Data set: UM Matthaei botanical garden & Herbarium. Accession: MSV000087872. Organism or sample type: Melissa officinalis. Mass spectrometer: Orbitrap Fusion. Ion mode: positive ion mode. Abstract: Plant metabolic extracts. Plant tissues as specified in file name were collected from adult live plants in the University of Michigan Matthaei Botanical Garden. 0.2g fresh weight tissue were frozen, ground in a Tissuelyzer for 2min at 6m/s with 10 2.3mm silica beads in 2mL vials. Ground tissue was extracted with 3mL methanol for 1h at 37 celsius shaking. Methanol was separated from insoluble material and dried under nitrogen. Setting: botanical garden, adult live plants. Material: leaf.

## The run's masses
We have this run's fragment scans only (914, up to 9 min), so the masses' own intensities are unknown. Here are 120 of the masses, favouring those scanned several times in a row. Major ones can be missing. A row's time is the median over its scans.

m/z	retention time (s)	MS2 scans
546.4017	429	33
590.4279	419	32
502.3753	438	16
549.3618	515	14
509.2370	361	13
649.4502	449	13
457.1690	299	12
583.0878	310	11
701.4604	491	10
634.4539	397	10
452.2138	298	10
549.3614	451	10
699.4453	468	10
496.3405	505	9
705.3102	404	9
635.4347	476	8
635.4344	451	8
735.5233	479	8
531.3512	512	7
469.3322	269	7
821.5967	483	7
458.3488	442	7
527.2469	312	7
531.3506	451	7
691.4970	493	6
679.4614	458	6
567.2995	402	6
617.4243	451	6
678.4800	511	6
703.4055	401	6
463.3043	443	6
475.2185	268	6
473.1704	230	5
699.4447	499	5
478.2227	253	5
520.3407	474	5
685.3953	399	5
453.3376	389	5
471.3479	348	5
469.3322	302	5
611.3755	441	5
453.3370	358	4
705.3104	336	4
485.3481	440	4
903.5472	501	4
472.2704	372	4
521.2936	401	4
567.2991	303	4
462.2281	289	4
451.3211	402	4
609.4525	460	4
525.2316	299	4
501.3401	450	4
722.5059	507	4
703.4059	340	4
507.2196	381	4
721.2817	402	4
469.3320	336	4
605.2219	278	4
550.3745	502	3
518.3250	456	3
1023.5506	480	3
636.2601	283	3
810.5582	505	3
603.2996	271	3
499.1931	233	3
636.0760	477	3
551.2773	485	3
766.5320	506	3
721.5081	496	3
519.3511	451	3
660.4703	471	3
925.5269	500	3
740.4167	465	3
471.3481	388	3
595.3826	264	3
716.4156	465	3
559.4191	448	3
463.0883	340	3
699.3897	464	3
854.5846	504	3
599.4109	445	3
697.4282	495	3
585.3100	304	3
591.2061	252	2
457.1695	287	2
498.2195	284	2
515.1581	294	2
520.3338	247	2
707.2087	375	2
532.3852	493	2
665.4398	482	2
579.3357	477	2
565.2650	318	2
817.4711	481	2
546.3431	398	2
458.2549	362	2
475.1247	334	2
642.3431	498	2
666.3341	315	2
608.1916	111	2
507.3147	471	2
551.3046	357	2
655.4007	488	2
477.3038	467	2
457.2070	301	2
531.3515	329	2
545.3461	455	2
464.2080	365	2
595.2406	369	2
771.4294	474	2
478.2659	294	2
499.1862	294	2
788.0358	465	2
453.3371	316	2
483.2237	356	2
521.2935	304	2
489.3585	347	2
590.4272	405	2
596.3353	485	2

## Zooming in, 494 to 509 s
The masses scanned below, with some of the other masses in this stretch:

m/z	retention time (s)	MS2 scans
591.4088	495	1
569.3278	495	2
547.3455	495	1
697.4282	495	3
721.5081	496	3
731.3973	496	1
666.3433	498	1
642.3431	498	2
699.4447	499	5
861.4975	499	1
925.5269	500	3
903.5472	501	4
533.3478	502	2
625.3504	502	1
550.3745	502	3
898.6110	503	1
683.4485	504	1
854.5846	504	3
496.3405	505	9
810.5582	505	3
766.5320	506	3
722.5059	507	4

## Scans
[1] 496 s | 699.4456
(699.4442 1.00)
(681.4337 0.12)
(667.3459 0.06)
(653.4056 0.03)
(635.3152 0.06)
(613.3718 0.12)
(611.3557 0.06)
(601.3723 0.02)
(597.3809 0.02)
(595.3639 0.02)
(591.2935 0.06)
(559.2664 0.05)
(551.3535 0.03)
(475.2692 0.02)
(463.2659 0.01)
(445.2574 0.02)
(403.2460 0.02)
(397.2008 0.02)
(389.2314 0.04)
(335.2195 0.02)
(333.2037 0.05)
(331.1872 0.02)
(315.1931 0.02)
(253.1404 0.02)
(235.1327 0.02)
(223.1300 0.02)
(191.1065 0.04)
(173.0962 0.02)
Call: Tentative composition C39H64NaO9+. This scan alone may not settle the call.
Peak assignments:
- 699.4442 precursor
- 681.4337 C39H62NaO8+ (H2O lost)
- 653.4056 C37H58NaO8+ (C2H6O lost)
- 611.3557 C34H52NaO8+ (C5H12O lost)
- 597.3809 C36H53O7+
- 551.3535 C29H52NaO8+
- 463.2659 C24H40NaO7+
- 403.2460 C22H36NaO5+
- 397.2008 C22H30NaO5+
- 335.2195 C18H32NaO4+
- 333.2037 C18H30NaO4+
- 331.1872 C18H28NaO4+
- 315.1931 C18H28NaO3+
- 253.1404 C12H22NaO4+
- 235.1327 C14H19O3+
- 223.1300 C11H20NaO3+
- 191.1065 C12H15O2+
- 173.0962 C12H13O+

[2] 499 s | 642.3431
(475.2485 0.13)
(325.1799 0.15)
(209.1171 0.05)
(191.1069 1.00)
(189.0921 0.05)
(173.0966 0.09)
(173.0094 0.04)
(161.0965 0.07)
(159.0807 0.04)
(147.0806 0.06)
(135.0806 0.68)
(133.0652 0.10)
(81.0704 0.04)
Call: Tentatively CC(C)(c1ccc(OCC(O)COc2ccc(C(C)(C)c3ccc(OCC4CO4)cc3)cc2)cc1)c1ccc(OCC2CO2)cc1 (C39H44O7, [M+NH4]+). Class: Benzene and substituted derivatives.
Chance of each structure for C39H44O7 [M+NH4]+:
- 0.68 CC(C)(c1ccc(OCC(O)COc2ccc(C(C)(C)c3ccc(OCC4CO4)cc3)cc2)cc1)c1ccc(OCC2CO2)cc1
- 0.32 not listed
Peak assignments:
- 475.2485 C30H35O5+
- 325.1799 C21H25O3+
- 209.1171 C12H17O3+
- 191.1069 C12H15O2+
- 189.0921 C12H13O2+
- 173.0966 C12H13O+
- 161.0965 C11H13O+
- 159.0807 C11H11O+
- 147.0806 C10H11O+
- 135.0806 C9H11O+
- 133.0652 C9H9O+
- 81.0704 C6H9+

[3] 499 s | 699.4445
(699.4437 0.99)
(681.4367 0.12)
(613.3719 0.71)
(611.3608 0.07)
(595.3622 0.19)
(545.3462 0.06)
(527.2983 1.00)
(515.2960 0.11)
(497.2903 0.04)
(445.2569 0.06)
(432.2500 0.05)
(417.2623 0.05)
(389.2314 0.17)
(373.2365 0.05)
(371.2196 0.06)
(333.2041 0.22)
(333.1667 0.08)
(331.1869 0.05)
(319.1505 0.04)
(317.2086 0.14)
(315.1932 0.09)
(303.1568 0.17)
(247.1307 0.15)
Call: Tentative composition C39H64NaO9+. This scan alone may not settle the call.
Peak assignments:
- 699.4437 precursor
- 681.4367 C39H62NaO8+ (H2O lost)
- 527.2983 C29H44NaO7+
- 515.2960 C28H44NaO7+
- 497.2903 C28H42NaO6+
- 371.2196 C21H32NaO4+
- 333.2041 C18H30NaO4+
- 333.1667 C17H26NaO5+
- 331.1869 C18H28NaO4+
- 319.1505 C16H24NaO5+
- 317.2086 C18H30NaO3+
- 315.1932 C18H28NaO3+
- 303.1568 C16H24NaO4+
- 247.1307 C13H20NaO3+

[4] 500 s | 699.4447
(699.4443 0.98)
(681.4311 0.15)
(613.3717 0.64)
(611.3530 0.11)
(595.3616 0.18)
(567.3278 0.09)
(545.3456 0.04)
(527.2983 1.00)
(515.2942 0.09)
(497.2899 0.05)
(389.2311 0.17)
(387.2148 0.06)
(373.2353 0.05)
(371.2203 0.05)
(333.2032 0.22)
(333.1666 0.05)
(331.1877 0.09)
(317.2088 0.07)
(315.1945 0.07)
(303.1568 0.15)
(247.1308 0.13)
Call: Tentative composition C39H64NaO9+. This scan alone may not settle the call.
Peak assignments:
- 699.4443 precursor
- 681.4311 C39H62NaO8+ (H2O lost)
- 611.3530 C34H52NaO8+ (C5H12O lost)
- 567.3278 C32H48NaO7+
- 527.2983 C29H44NaO7+
- 497.2899 C28H42NaO6+
- 387.2148 C21H32NaO5+
- 373.2353 C21H34NaO4+
- 333.2032 C18H30NaO4+
- 333.1666 C17H26NaO5+
- 331.1877 C18H28NaO4+
- 317.2088 C18H30NaO3+
- 303.1568 C16H24NaO4+
- 247.1308 C13H20NaO3+

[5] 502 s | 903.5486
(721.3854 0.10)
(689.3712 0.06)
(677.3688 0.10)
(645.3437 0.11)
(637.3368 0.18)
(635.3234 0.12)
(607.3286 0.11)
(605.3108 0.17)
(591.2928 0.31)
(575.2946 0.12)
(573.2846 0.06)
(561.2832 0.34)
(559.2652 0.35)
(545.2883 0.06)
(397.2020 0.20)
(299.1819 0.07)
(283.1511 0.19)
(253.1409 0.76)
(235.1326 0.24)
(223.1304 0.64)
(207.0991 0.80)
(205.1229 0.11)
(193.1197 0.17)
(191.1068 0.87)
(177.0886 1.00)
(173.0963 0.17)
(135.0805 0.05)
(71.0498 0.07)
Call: Small ions: 135.0805 C9H11O+, 71.0498 C4H7O+.

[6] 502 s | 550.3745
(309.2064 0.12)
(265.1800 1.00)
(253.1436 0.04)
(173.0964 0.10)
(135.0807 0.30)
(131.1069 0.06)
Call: Tentatively CCCCOCCOCC(O)COc1ccc(C(C)(C)c2ccc(OCC(O)COCCCC)cc2)cc1 (C31H48O7, [M+NH4]+). Class: Benzene and substituted derivatives.
Chance of each structure for C31H48O7 [M+NH4]+:
- 0.65 CCCCOCCOCC(O)COc1ccc(C(C)(C)c2ccc(OCC(O)COCCCC)cc2)cc1
- 0.03 CC(C)COCCOCC(O)COc1ccc(C(C)(C)c2ccc(OCC(O)COCC(C)C)cc2)cc1 (in silico)
- 0.32 not listed
Peak assignments:
- 309.2064 C18H29O4+
- 265.1800 C16H25O3+
- 253.1436 C14H21O4+
- 173.0964 C12H13O+
- 135.0807 C9H11O+
- 131.1069 C7H15O2+

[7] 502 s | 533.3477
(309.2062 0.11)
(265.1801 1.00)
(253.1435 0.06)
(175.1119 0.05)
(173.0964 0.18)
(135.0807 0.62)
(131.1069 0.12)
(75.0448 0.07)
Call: Appears at about the same time as scan 6, and the two masses fit one molecule, C31H48O7, as [M+NH4]+ there and [M+H]+ here. [M+H]+ of C31H48O7, probably CCCCOCCOCC(O)COc1ccc(C(C)(C)c2ccc(OCC(O)COCCCC)cc2)cc1. Class: Benzene and substituted derivatives.
Chance of each structure for C31H48O7 [M+H]+:
- 0.74 CCCCOCCOCC(O)COc1ccc(C(C)(C)c2ccc(OCC(O)COCCCC)cc2)cc1
- 0.26 not listed
Peak assignments:
- 309.2062 C18H29O4+ from *C(C)(C)c1ccc(OCC(O)COCCOCCCC)cc1
- 265.1801 C16H25O3+ from *C(C)(C)c1ccc(OCC(O)COCCCC)cc1
- 253.1435 C14H21O4+
- 175.1119 C12H15O+
- 173.0964 C12H13O+
- 135.0807 C9H11O+
- 131.1069 C7H15O2+
- 75.0448 C3H7O2+

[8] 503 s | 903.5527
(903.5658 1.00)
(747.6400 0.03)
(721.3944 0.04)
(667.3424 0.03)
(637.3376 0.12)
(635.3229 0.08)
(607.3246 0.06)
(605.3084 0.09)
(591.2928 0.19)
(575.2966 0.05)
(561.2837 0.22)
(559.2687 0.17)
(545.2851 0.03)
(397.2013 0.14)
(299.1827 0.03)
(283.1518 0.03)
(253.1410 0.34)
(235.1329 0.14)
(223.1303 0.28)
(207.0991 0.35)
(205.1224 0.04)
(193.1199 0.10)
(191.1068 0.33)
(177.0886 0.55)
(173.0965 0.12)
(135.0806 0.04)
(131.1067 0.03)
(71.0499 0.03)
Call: Small ions: 135.0806 C9H11O+, 71.0499 C4H7O+.

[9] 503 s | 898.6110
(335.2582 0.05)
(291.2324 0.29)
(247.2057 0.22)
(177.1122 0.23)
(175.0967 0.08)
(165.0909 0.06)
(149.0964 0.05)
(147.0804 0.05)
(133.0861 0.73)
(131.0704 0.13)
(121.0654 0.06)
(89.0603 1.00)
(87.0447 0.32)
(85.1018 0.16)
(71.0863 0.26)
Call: [M+NH4]+ of C45H84O16; a weak lead is CCCCCCCCCc1ccc(OCCOCCOCCOCCOCCOCCOCCOCCOCCOCCOCCOCCOCCOCCOCCO)cc1 or something close to it.
Chance of each structure for C45H84O16 [M+NH4]+:
- 0.39 CCCCCCCCCc1ccc(OCCOCCOCCOCCOCCOCCOCCOCCOCCOCCOCCOCCOCCOCCOCCO)cc1
- 0.04 CCC(C)CCC(CC)c1ccc(OCCOCCOCCOCCOCCOCCOCCOCCOCCOCCOCCOCCOCCOCCOCCO)cc1
- 0.57 not listed
Peak assignments:
- 335.2582 C21H35O3+
- 291.2324 C19H31O2+
- 247.2057 C17H27O+
- 177.1122 C8H17O4+
- 175.0967 C8H15O4+
- 165.0909 C10H13O2+
- 149.0964 C10H13O+
- 147.0804 C10H11O+
- 133.0861 C6H13O3+
- 131.0704 C6H11O3+
- 121.0654 C8H9O+
- 89.0603 C4H9O2+
- 87.0447 C4H7O2+
- 85.1018 C6H13+
- 71.0863 C5H11+

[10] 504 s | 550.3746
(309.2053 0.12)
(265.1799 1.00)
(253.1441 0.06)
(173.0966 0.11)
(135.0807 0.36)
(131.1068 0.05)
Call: Elutes with scan 7, and the two masses fit one molecule, C31H48O7, as [M+H]+ there and [M+NH4]+ here. Tentatively CCCCOCCOCC(O)COc1ccc(C(C)(C)c2ccc(OCC(O)COCCCC)cc2)cc1 (C31H48O7, [M+NH4]+). Class: Benzene and substituted derivatives.
Chance of each structure for C31H48O7 [M+NH4]+:
- 0.65 CCCCOCCOCC(O)COc1ccc(C(C)(C)c2ccc(OCC(O)COCCCC)cc2)cc1
- 0.03 CC(C)COCCOCC(O)COc1ccc(C(C)(C)c2ccc(OCC(O)COCC(C)C)cc2)cc1 (in silico)
- 0.32 not listed
Peak assignments:
- 309.2053 C18H29O4+
- 265.1799 C16H25O3+
- 253.1441 C14H21O4+
- 173.0966 C12H13O+
- 135.0807 C9H11O+
- 131.1068 C7H15O2+

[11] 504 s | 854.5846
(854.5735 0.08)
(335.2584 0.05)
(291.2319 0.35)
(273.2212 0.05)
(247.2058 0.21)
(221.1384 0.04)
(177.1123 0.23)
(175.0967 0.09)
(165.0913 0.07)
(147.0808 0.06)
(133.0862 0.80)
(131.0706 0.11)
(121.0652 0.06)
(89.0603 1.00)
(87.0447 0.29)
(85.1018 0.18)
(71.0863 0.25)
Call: [M+NH4]+ of C43H80O15; a weak lead is CCCCCCCCCc1ccc(OCCOCCOCCOCCOCCOCCOCCOCCOCCOCCOCCOCCOCCOCCO)cc1 or something close to it. Class: Phenol ethers.
Chance of each structure for C43H80O15 [M+NH4]+:
- 0.33 CCCCCCCCCc1ccc(OCCOCCOCCOCCOCCOCCOCCOCCOCCOCCOCCOCCOCCOCCO)cc1
- 0.06 CCC(C)CCC(CC)c1ccc(OCCOCCOCCOCCOCCOCCOCCOCCOCCOCCOCCOCCOCCOCCO)cc1
- 0.04 CCCCCCC(C)(C)c1ccc(OCCOCCOCCOCCOCCOCCOCCOCCOCCOCCOCCOCCOCCOCCO)cc1
- 0.57 not listed
Peak assignments:
- 335.2584 C21H35O3+
- 291.2319 C19H31O2+
- 273.2212 C19H29O+
- 247.2058 C17H27O+
- 221.1384 C10H21O5+
- 177.1123 C8H17O4+
- 175.0967 C8H15O4+
- 165.0913 C10H13O2+
- 147.0808 C10H11O+
- 133.0862 C6H13O3+
- 131.0706 C6H11O3+
- 121.0652 C8H9O+
- 89.0603 C4H9O2+
- 87.0447 C4H7O2+
- 85.1018 C6H13+
- 71.0863 C5H11+

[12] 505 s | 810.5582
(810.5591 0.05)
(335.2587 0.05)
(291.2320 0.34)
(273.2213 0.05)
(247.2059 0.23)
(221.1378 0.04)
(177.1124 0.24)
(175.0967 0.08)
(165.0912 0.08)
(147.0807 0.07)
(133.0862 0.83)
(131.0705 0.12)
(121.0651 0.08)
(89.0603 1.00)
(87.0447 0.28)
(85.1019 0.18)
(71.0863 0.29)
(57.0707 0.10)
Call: [M+NH4]+ of C41H76O14; a weak lead is CCCCCCCCCc1ccc(OCCOCCOCCOCCOCCOCCOCCOCCOCCOCCOCCOCCOCCO)cc1 or something close to it.
Chance of each structure for C41H76O14 [M+NH4]+:
- 0.23 CCCCCCCCCc1ccc(OCCOCCOCCOCCOCCOCCOCCOCCOCCOCCOCCOCCOCCO)cc1
- 0.05 CCCCCCC(C)(C)c1ccc(OCCOCCOCCOCCOCCOCCOCCOCCOCCOCCOCCOCCOCCO)cc1
- 0.05 CCC(C)CCC(CC)c1ccc(OCCOCCOCCOCCOCCOCCOCCOCCOCCOCCOCCOCCOCCO)cc1
- 0.03 CCCCCC(C)(CC)c1ccc(OCCOCCOCCOCCOCCOCCOCCOCCOCCOCCOCCOCCOCCO)cc1
- 0.64 not listed
Peak assignments:
- 810.5591 precursor
- 335.2587 C21H35O3+
- 291.2320 C19H31O2+
- 273.2213 C19H29O+
- 247.2059 C17H27O+
- 221.1378 C10H21O5+
- 177.1124 C8H17O4+
- 175.0967 C8H15O4+
- 165.0912 C10H13O2+
- 147.0807 C10H11O+
- 133.0862 C6H13O3+
- 131.0705 C6H11O3+
- 121.0651 C8H9O+
- 89.0603 C4H9O2+
- 87.0447 C4H7O2+
- 85.1019 C6H13+
- 71.0863 C5H11+
- 57.0707 C4H9+

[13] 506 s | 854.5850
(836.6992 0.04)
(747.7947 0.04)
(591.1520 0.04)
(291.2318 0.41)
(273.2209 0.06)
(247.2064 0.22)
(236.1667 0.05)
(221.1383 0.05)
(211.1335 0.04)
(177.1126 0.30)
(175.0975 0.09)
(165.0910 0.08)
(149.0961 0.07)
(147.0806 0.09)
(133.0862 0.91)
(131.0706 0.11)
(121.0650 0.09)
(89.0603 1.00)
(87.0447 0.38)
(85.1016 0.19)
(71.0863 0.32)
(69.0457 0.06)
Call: [M+NH4]+ of C43H80O15; a weak lead is CCCCCCCCCc1ccc(OCCOCCOCCOCCOCCOCCOCCOCCOCCOCCOCCOCCOCCOCCO)cc1 or something close to it.
Chance of each structure for C43H80O15 [M+NH4]+:
- 0.33 CCCCCCCCCc1ccc(OCCOCCOCCOCCOCCOCCOCCOCCOCCOCCOCCOCCOCCOCCO)cc1
- 0.06 CCC(C)CCC(CC)c1ccc(OCCOCCOCCOCCOCCOCCOCCOCCOCCOCCOCCOCCOCCOCCO)cc1
- 0.04 CCCCCCC(C)(C)c1ccc(OCCOCCOCCOCCOCCOCCOCCOCCOCCOCCOCCOCCOCCOCCO)cc1
- 0.57 not listed
Peak assignments:
- 291.2318 C19H31O2+
- 273.2209 C19H29O+
- 247.2064 C17H27O+
- 221.1383 C10H21O5+
- 211.1335 C12H19O3+
- 177.1126 C8H17O4+
- 175.0975 C8H15O4+
- 165.0910 C10H13O2+
- 149.0961 C10H13O+
- 147.0806 C10H11O+
- 133.0862 C6H13O3+
- 131.0706 C6H11O3+
- 121.0650 C8H9O+
- 89.0603 C4H9O2+
- 87.0447 C4H7O2+
- 85.1016 C6H13+
- 71.0863 C5H11+

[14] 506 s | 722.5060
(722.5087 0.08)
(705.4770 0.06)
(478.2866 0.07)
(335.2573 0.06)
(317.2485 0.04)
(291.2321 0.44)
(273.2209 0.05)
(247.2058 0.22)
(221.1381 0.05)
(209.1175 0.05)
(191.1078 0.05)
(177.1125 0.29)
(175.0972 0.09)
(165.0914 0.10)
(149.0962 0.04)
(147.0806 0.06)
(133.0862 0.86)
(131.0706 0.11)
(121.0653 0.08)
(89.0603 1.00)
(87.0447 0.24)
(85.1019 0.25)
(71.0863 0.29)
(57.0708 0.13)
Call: [M+NH4]+ of C37H68O12; a weak lead is CCCCCCCCCc1ccc(OCCOCCOCCOCCOCCOCCOCCOCCOCCOCCOCCO)cc1 or something close to it.
Chance of each structure for C37H68O12 [M+NH4]+:
- 0.37 CCCCCCCCCc1ccc(OCCOCCOCCOCCOCCOCCOCCOCCOCCOCCOCCO)cc1
- 0.11 CCCCCCC(C)(C)c1ccc(OCCOCCOCCOCCOCCOCCOCCOCCOCCOCCOCCO)cc1
- 0.06 CCC(C)CCC(CC)c1ccc(OCCOCCOCCOCCOCCOCCOCCOCCOCCOCCOCCO)cc1
- 0.46 not listed
Peak assignments:
- 722.5087 precursor
- 705.4770 C37H69O12+ (NH3 lost)
- 335.2573 C21H35O3+
- 317.2485 C21H33O2+
- 291.2321 C19H31O2+
- 273.2209 C19H29O+
- 247.2058 C17H27O+
- 221.1381 C10H21O5+
- 209.1175 C12H17O3+
- 191.1078 C12H15O2+
- 177.1125 C8H17O4+
- 175.0972 C8H15O4+
- 165.0914 C10H13O2+
- 149.0962 C10H13O+
- 147.0806 C10H11O+
- 133.0862 C6H13O3+
- 131.0706 C6H11O3+
- 121.0653 C8H9O+
- 89.0603 C4H9O2+
- 87.0447 C4H7O2+
- 85.1019 C6H13+
- 71.0863 C5H11+
- 57.0708 C4H9+

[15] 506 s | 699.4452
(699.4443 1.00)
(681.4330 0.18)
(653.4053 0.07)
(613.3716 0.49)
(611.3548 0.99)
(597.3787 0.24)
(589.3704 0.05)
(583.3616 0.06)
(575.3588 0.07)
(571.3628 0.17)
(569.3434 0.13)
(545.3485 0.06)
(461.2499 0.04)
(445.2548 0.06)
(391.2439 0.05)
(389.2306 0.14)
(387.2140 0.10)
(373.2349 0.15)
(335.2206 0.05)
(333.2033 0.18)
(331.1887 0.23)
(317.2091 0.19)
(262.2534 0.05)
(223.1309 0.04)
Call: Tentative composition C39H64NaO9+.
Peak assignments:
- 699.4443 precursor
- 681.4330 C39H62NaO8+ (H2O lost)
- 653.4053 C37H58NaO8+ (C2H6O lost)
- 611.3548 C34H52NaO8+ (C5H12O lost)
- 589.3704 C32H54NaO8+
- 583.3616 C33H52NaO7+
- 569.3434 C32H50NaO7+
- 545.3485 C32H49O7+
- 461.2499 C24H38NaO7+
- 445.2548 C24H38NaO6+
- 391.2439 C21H36NaO5+
- 389.2306 C21H34NaO5+
- 387.2140 C21H32NaO5+
- 373.2349 C21H34NaO4+
- 333.2033 C18H30NaO4+
- 331.1887 C18H28NaO4+
- 317.2091 C18H30NaO3+
- 223.1309 C11H20NaO3+

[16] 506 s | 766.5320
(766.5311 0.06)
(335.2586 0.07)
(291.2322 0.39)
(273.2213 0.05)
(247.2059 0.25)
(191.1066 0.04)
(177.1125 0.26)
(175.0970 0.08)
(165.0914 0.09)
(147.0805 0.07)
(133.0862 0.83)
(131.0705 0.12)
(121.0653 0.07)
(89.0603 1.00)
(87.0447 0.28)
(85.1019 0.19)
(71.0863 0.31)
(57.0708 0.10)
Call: [M+NH4]+ of C39H72O13; a weak lead is CCCCCCCCCc1ccc(OCCOCCOCCOCCOCCOCCOCCOCCOCCOCCOCCOCCO)cc1 or something close to it.
Chance of each structure for C39H72O13 [M+NH4]+:
- 0.33 CCCCCCCCCc1ccc(OCCOCCOCCOCCOCCOCCOCCOCCOCCOCCOCCOCCO)cc1
- 0.04 CCCCCCC(C)(C)c1ccc(OCCOCCOCCOCCOCCOCCOCCOCCOCCOCCOCCOCCO)cc1
- 0.63 not listed
Peak assignments:
- 766.5311 precursor
- 335.2586 C21H35O3+
- 291.2322 C19H31O2+
- 273.2213 C19H29O+
- 247.2059 C17H27O+
- 191.1066 C12H15O2+
- 177.1125 C8H17O4+
- 175.0970 C8H15O4+
- 165.0914 C10H13O2+
- 147.0805 C10H11O+
- 133.0862 C6H13O3+
- 131.0705 C6H11O3+
- 121.0653 C8H9O+
- 89.0603 C4H9O2+
- 87.0447 C4H7O2+
- 85.1019 C6H13+
- 71.0863 C5H11+
- 57.0708 C4H9+

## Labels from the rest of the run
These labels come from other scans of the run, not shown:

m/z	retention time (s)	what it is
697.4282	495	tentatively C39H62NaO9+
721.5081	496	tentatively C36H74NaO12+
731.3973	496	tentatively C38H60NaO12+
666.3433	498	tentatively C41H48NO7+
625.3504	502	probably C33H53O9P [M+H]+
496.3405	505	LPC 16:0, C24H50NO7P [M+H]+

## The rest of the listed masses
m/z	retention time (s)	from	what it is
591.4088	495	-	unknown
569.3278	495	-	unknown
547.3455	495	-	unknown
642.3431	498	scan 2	tentatively CC(C)(c1ccc(OCC(O)COc2ccc(C(C)(C)c3ccc(OCC4CO4)cc3)cc2)cc1)c1ccc(OCC2CO2)cc1, C39H44O7 [M+NH4]+, usually a lab contaminant
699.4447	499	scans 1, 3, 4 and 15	tentatively C39H64NaO9+
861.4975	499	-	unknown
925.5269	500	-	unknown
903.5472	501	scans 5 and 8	unknown
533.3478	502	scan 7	likely CCCCOCCOCC(O)COc1ccc(C(C)(C)c2ccc(OCC(O)COCCCC)cc2)cc1, C31H48O7 [M+H]+, usually a lab contaminant
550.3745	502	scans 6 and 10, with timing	probably [M+NH4]+ of the molecule that gives 533.3478 (C31H48O7), usually a lab contaminant
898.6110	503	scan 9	tentatively CCCCCCCCCc1ccc(OCCOCCOCCOCCOCCOCCOCCOCCOCCOCCOCCOCCOCCOCCOCCO)cc1 or an isomer, C45H84O16 [M+NH4]+, usually a lab contaminant
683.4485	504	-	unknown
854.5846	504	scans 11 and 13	tentatively CCCCCCCCCc1ccc(OCCOCCOCCOCCOCCOCCOCCOCCOCCOCCOCCOCCOCCOCCO)cc1 or an isomer, C43H80O15 [M+NH4]+, usually a lab contaminant
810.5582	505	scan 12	tentatively CCCCCCCCCc1ccc(OCCOCCOCCOCCOCCOCCOCCOCCOCCOCCOCCOCCOCCO)cc1 or an isomer, C41H76O14 [M+NH4]+, usually a lab contaminant
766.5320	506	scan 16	tentatively CCCCCCCCCc1ccc(OCCOCCOCCOCCOCCOCCOCCOCCOCCOCCOCCOCCO)cc1 or an isomer, C39H72O13 [M+NH4]+, usually a lab contaminant
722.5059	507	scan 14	tentatively CCCCCCCCCc1ccc(OCCOCCOCCOCCOCCOCCOCCOCCOCCOCCOCCO)cc1 or an isomer, C37H68O12 [M+NH4]+, usually a lab contaminant

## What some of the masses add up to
- At 502 s, 2 masses probably come from one molecule, likely CCCCOCCOCC(O)COc1ccc(C(C)(C)c2ccc(OCC(O)COCCCC)cc2)cc1 (C31H48O7), usually a lab contaminant: 533.3478 [M+H]+ and 550.3745 [M+NH4]+.